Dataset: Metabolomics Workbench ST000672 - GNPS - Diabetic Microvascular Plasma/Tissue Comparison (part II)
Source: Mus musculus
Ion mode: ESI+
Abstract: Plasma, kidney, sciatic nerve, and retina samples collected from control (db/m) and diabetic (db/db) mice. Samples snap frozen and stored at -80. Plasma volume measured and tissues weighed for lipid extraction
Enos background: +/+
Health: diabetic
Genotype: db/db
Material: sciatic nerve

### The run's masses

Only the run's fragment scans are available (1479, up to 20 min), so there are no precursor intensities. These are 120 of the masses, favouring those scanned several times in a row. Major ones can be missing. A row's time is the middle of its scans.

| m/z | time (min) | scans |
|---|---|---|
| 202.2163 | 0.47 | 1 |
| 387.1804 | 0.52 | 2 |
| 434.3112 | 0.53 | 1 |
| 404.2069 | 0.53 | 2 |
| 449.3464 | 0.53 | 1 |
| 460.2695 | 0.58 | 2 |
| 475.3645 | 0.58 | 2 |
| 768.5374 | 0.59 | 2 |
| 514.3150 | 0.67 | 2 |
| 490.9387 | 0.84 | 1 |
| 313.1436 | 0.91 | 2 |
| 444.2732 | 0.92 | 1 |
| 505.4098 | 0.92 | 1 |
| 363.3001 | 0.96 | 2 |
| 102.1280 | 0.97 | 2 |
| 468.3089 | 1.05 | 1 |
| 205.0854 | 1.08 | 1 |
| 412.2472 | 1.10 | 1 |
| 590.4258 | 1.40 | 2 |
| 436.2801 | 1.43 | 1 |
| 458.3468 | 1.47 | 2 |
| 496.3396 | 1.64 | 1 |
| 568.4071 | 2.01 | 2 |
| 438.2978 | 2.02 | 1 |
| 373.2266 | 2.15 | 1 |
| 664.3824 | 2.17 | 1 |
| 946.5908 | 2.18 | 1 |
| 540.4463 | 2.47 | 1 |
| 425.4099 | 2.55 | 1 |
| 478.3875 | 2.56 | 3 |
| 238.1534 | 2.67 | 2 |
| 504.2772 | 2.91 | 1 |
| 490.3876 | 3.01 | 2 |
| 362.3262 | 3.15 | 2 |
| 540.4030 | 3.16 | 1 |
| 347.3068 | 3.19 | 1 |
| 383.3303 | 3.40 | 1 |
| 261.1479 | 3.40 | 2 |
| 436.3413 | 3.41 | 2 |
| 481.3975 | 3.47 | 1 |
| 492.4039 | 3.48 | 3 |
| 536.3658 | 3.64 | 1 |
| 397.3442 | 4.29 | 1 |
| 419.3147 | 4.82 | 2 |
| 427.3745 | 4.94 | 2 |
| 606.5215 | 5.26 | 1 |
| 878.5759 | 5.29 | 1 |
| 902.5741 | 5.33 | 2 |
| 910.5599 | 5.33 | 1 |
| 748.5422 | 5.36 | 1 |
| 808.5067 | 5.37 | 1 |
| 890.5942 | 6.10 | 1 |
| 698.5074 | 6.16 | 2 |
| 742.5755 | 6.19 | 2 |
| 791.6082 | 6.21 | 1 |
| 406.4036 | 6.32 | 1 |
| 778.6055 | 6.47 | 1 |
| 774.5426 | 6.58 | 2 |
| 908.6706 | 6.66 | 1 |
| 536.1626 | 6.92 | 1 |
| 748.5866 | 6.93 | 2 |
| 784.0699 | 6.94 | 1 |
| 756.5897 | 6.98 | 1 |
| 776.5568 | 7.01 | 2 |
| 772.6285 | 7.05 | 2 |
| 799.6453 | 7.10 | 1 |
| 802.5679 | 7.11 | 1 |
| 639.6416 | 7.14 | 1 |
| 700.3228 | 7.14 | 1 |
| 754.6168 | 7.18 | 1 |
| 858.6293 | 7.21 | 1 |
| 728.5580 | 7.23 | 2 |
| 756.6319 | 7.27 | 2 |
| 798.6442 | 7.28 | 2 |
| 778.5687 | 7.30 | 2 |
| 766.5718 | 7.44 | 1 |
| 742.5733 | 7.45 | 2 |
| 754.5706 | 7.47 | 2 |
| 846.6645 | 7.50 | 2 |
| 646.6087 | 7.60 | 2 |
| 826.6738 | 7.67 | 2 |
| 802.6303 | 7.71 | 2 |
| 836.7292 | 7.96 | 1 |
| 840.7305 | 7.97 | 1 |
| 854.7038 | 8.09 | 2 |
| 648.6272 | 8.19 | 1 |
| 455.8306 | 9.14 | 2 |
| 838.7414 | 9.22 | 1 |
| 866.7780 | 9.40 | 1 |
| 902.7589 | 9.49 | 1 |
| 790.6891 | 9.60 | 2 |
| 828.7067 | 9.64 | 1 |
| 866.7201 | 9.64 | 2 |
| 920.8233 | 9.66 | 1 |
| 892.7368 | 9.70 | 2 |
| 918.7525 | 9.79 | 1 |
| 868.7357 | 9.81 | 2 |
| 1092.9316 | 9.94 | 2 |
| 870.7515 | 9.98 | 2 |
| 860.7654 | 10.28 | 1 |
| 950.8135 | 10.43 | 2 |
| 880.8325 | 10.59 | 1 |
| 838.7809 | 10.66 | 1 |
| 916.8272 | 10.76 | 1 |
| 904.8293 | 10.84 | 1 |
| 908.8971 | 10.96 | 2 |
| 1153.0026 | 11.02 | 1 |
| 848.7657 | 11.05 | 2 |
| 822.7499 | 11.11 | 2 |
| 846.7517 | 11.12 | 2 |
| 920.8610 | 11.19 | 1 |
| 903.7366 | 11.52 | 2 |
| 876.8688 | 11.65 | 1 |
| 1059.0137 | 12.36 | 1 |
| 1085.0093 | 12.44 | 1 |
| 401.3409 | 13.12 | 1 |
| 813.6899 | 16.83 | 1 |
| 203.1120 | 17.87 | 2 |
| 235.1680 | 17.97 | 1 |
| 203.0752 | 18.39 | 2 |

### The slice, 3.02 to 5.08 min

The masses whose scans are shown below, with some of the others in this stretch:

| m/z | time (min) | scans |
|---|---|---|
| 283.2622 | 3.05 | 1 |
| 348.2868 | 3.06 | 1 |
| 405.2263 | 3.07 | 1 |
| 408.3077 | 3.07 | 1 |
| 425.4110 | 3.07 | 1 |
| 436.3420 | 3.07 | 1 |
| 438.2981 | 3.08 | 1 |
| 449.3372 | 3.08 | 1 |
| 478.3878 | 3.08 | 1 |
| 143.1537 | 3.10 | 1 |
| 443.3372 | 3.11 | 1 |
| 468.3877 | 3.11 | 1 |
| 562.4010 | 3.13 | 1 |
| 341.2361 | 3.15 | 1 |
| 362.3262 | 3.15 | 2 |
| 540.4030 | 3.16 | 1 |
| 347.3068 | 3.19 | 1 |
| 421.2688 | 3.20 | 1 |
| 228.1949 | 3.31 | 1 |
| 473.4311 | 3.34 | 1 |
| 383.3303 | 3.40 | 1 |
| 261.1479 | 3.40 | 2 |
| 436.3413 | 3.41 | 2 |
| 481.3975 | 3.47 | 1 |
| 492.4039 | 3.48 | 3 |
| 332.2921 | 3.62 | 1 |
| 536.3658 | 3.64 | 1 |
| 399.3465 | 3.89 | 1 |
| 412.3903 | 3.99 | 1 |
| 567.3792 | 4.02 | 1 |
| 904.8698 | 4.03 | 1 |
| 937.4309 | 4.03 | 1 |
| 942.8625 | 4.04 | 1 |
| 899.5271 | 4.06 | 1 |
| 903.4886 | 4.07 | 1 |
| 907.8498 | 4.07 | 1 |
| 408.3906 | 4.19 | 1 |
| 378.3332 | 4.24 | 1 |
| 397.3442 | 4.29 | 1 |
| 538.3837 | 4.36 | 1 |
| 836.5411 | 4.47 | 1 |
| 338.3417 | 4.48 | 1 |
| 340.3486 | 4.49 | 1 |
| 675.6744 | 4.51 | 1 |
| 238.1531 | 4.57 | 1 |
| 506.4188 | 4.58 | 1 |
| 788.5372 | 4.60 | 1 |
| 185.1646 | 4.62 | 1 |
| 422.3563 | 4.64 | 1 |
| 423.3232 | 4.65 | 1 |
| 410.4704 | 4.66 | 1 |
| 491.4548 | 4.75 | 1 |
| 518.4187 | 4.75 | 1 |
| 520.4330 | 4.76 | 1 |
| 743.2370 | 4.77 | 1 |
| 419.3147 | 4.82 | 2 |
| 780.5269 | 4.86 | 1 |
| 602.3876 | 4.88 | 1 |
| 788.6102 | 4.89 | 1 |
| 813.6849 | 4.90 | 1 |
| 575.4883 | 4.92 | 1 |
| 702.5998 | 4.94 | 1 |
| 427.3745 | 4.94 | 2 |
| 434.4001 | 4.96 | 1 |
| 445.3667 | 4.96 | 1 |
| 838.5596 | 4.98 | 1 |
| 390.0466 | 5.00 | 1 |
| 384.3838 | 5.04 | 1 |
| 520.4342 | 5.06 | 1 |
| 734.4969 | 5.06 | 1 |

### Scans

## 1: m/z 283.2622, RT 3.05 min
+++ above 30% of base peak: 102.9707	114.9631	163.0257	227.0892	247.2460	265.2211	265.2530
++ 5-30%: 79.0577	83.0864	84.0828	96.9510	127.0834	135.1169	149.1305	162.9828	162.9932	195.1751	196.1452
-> Mass differences fit H2O to 265.2530. Low-mass fragments fit 83.0864 C6H11+. Formula: undetermined. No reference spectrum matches.

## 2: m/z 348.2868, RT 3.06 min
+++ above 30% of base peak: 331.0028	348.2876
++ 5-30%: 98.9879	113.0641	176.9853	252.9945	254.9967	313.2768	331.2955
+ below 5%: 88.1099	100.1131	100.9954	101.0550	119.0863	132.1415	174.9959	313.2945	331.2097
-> Ion formula C20H39NNaO2+; adduct and structure open. Another ion of the same compound would help confirm this.

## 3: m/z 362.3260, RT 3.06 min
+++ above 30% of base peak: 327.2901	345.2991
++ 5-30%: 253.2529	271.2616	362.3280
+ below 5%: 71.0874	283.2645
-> Probably MG 17:0, C20H40O4, as [M+NH4]+.
Assigned peaks: m/z 362.3280 precursor | m/z 345.2991 C20H41O4+ | m/z 327.2901 C20H39O3+ | m/z 283.2645 C18H35O2+ | m/z 253.2529 C17H33O+

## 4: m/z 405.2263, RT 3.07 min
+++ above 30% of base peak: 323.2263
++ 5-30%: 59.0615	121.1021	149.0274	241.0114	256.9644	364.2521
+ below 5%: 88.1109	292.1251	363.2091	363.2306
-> Low-mass fragments fit 121.1021 C9H13+, 59.0615 C2H7N2+. Candidate ion formulas, none certain: C24H29N4O2+ 0.10. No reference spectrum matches.

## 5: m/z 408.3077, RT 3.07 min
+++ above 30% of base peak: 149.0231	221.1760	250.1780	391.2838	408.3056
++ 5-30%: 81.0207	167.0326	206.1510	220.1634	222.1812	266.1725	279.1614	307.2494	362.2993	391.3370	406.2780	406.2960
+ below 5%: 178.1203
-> Mass differences fit NH3 to 391.2838. Candidate ion formulas, none certain: C22H43NNaO4+ 0.10. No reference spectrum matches.

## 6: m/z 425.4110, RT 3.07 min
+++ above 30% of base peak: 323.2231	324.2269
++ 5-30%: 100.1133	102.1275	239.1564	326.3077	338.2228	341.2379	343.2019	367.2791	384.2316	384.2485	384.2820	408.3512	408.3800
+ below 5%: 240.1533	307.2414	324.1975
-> Low-mass fragments fit 102.1275 C6H16N+, 100.1133 C6H14N+. Formula: undetermined. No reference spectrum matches.

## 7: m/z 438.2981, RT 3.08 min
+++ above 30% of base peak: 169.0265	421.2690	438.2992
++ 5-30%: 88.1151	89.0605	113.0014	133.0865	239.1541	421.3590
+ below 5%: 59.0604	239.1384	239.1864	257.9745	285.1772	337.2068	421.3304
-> Low-mass fragments fit 133.0865 C6H13O3+, 89.0605 C4H9O2+. Formula: undetermined. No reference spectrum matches.

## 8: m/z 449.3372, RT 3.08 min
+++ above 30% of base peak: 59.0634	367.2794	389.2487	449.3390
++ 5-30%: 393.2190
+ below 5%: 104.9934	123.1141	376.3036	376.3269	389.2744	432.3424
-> Best ion formula, uncertain: C26H45N2O4+. Another ion of the same compound would help confirm this.

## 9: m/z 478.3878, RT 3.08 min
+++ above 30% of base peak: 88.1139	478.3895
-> Ion formula C29H52NO4+; adduct and structure open. A better scan would help confirm this.

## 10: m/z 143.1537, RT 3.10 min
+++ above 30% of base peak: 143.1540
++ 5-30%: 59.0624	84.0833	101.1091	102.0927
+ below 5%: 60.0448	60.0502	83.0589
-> Best ion formula, uncertain: C8H19N2+. A better scan would help confirm this.

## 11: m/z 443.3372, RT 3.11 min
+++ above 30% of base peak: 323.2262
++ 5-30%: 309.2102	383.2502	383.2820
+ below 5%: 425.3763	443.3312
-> Candidate ion formulas, none certain: C26H43N4O2+ 0.26. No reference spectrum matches.

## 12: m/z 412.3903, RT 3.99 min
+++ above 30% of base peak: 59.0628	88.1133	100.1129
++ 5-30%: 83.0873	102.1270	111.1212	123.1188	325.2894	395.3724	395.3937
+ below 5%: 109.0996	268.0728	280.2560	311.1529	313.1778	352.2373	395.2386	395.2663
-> Low-mass fragments fit 102.1270 C6H16N+, 100.1129 C6H14N+, 88.1133 C5H14N+. Formula: undetermined. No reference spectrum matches.

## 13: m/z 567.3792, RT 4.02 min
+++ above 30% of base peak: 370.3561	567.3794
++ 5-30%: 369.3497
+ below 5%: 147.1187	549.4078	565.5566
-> C29H56N2NaO5S+; most likely C29H56N2O5S as [M+Na]+. No structure assigned. Another ion of the same compound would help confirm this.

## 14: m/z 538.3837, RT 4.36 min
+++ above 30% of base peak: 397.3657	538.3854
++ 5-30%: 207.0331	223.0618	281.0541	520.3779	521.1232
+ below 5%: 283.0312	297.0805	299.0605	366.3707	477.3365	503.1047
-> lysophosphatidylethanolamine; LPE 22:0; C27H56NO7P; [M+H]+.
Assigned peaks: m/z 538.3854 precursor | m/z 520.3779 C27H55NO6P+ | m/z 477.3365 C25H50O6P+ | m/z 397.3657 C25H49O3+

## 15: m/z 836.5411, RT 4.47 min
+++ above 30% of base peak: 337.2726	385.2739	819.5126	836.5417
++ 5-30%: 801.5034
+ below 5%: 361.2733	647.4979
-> C46H79NO10P+; most likely C46H75O10P as [M+NH4]+. No structure assigned.
Assigned peaks: m/z 836.5417 precursor | m/z 819.5126 C46H76O10P+ | m/z 801.5034 C46H74O9P+ | m/z 337.2726 C21H37O3+

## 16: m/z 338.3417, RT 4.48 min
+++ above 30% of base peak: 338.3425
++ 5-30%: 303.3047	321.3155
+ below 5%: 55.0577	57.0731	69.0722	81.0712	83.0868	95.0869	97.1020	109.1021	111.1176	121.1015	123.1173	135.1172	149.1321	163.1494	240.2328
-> Ion formula C22H44NO+; adduct and structure open.
Assigned peaks: m/z 338.3425 precursor | m/z 321.3155 C22H41O+ | m/z 303.3047 C22H39+ | m/z 240.2328 C15H30NO+ | m/z 163.1494 C12H19+ | m/z 149.1321 C11H17+ | m/z 135.1172 C10H15+ | m/z 123.1173 C9H15+ | m/z 121.1015 C9H13+ | m/z 111.1176 C8H15+ | m/z 109.1021 C8H13+ | m/z 97.1020 C7H13+ | m/z 83.0868 C6H11+

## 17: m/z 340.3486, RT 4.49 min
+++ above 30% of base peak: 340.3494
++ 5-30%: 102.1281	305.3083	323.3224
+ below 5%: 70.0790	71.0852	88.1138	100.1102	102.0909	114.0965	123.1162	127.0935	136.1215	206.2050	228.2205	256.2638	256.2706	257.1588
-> Mass differences fit NH3 to 323.3224. Low-mass fragments fit 102.1281 C6H16N+, 71.0852 C5H11+. Formula: undetermined. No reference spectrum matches.

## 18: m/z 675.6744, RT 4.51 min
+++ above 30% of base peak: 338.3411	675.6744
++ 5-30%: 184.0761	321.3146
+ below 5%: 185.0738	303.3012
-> Ion formula C44H87N2O2+; adduct and structure open. Likely class: Fatty Acyls.
Assigned peaks: m/z 675.6744 precursor | m/z 338.3411 C22H44NO+ | m/z 321.3146 C22H41O+ | m/z 303.3012 C17H39N2O2+

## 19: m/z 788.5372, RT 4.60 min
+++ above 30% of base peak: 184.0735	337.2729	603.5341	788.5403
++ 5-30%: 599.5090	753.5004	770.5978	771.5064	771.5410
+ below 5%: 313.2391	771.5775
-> [M+H]+ of PS 36:2, C42H78NO10P (rule-based lipid annotation).
Assigned peaks: m/z 788.5403 precursor | m/z 603.5341 C39H71O4+ | m/z 337.2729 C21H37O3+

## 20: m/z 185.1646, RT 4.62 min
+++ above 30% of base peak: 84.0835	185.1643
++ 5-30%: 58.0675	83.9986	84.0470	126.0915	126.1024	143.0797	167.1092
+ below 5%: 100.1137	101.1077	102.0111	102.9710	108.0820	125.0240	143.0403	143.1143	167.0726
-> Best ion formula, uncertain: C10H21N2O+. The call may need more than this one scan.

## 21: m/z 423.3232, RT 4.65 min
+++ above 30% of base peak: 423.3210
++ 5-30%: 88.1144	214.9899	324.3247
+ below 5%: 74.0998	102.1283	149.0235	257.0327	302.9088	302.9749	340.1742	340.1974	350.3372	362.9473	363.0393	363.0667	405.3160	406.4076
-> Mass differences fit H2O to 405.3160. Low-mass fragments fit 102.1283 C6H16N+. Formula: undetermined. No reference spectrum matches.

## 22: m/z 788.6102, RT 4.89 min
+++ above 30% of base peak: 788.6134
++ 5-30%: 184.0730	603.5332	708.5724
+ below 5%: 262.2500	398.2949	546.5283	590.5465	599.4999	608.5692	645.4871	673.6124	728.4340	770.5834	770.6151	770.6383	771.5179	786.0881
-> Fragments are those of a phosphatidylcholine. Mass fits PC 36:1, C44H86NO8P, as [M+H]+.
Assigned peaks: m/z 788.6134 precursor | m/z 708.5724 C42H79NO5P+ | m/z 645.4871 C36H70O7P+ | m/z 603.5332 C39H71O4+ | m/z 184.0730 C5H15NO4P+

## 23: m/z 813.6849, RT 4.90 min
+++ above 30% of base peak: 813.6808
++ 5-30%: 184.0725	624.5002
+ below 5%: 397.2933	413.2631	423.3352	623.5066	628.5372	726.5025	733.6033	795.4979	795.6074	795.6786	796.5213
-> Lipid: SM 42:2;O2 (C47H93N2O6P, [M+H]+).
Assigned peaks: m/z 813.6808 precursor | m/z 795.6786 C47H92N2O5P+ | m/z 733.6033 C44H82N2O4P+ | m/z 624.5002 C36H69N2O4P+• | m/z 184.0725 C5H15NO4P+

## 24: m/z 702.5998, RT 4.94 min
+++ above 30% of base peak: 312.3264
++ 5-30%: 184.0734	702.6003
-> Best ion formula, uncertain: C44H80NO5+.
Assigned peaks: m/z 702.6003 precursor | m/z 312.3264 C20H42NO+

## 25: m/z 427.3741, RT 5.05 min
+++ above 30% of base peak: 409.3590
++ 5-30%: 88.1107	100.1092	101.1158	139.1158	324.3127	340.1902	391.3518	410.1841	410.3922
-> Best ion formula, uncertain: C26H51O4+. A better scan would help confirm this.

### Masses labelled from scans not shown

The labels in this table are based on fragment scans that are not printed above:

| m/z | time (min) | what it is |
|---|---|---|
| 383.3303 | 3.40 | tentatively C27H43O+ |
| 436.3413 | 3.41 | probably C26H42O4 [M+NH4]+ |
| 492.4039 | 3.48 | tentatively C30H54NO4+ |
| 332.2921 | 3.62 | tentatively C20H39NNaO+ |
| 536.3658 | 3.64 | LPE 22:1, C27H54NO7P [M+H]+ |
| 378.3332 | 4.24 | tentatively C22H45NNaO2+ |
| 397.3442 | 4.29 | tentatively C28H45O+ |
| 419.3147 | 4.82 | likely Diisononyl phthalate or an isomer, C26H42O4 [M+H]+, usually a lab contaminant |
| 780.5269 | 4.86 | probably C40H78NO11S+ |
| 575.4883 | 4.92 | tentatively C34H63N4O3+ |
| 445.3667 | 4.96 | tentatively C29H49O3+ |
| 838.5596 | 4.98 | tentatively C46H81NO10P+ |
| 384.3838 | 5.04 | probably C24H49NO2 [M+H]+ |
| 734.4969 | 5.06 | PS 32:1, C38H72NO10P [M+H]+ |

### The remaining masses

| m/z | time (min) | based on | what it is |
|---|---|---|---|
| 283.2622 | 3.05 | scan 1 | unlabelled |
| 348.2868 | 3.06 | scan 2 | probably C20H39NNaO2+ |
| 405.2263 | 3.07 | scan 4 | unlabelled |
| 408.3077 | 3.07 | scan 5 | unlabelled |
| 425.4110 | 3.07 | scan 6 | unlabelled |
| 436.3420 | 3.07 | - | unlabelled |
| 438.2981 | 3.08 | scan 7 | unlabelled |
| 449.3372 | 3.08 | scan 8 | tentatively C26H45N2O4+ |
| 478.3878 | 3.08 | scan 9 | probably C29H52NO4+ |
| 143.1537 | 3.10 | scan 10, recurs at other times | tentatively C8H19N2+ (perhaps background, or a peak's tail) |
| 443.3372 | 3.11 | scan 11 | unlabelled |
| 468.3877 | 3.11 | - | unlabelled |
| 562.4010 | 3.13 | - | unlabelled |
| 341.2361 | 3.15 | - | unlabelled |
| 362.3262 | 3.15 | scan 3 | likely MG 17:0, C20H40O4 [M+NH4]+ |
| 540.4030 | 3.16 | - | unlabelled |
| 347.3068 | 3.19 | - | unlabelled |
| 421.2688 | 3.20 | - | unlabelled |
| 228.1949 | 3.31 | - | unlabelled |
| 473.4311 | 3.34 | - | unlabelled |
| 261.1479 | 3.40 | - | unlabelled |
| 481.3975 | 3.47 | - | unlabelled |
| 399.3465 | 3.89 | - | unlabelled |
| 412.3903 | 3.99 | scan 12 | unlabelled |
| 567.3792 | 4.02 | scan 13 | probably C29H56N2O5S [M+Na]+ |
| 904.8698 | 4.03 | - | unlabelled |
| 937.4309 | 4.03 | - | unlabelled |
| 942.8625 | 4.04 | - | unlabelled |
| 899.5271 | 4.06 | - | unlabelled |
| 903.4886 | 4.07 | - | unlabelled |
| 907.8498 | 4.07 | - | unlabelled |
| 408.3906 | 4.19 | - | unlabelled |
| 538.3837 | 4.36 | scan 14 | LPE 22:0, C27H56NO7P [M+H]+ |
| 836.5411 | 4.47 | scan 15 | probably C46H75O10P [M+NH4]+ |
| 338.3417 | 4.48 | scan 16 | C22H44NO+ |
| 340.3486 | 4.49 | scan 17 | unlabelled |
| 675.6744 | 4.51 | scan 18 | C44H87N2O2+ |
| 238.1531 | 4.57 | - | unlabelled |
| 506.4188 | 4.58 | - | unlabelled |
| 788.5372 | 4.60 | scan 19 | PS 36:2, C42H78NO10P [M+H]+ |
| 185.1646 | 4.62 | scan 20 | tentatively C10H21N2O+ |
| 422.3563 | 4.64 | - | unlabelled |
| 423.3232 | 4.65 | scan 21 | unlabelled |
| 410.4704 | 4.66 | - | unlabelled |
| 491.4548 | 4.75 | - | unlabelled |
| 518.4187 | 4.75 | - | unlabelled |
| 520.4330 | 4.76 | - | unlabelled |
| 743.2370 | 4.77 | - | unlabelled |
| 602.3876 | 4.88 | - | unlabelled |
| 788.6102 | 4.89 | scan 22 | PC 36:1, C44H86NO8P [M+H]+ |
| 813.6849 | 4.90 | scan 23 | SM 42:2;O2, C47H93N2O6P [M+H]+ |
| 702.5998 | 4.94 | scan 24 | tentatively C44H80NO5+ |
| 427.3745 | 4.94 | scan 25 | tentatively C26H51O4+ |
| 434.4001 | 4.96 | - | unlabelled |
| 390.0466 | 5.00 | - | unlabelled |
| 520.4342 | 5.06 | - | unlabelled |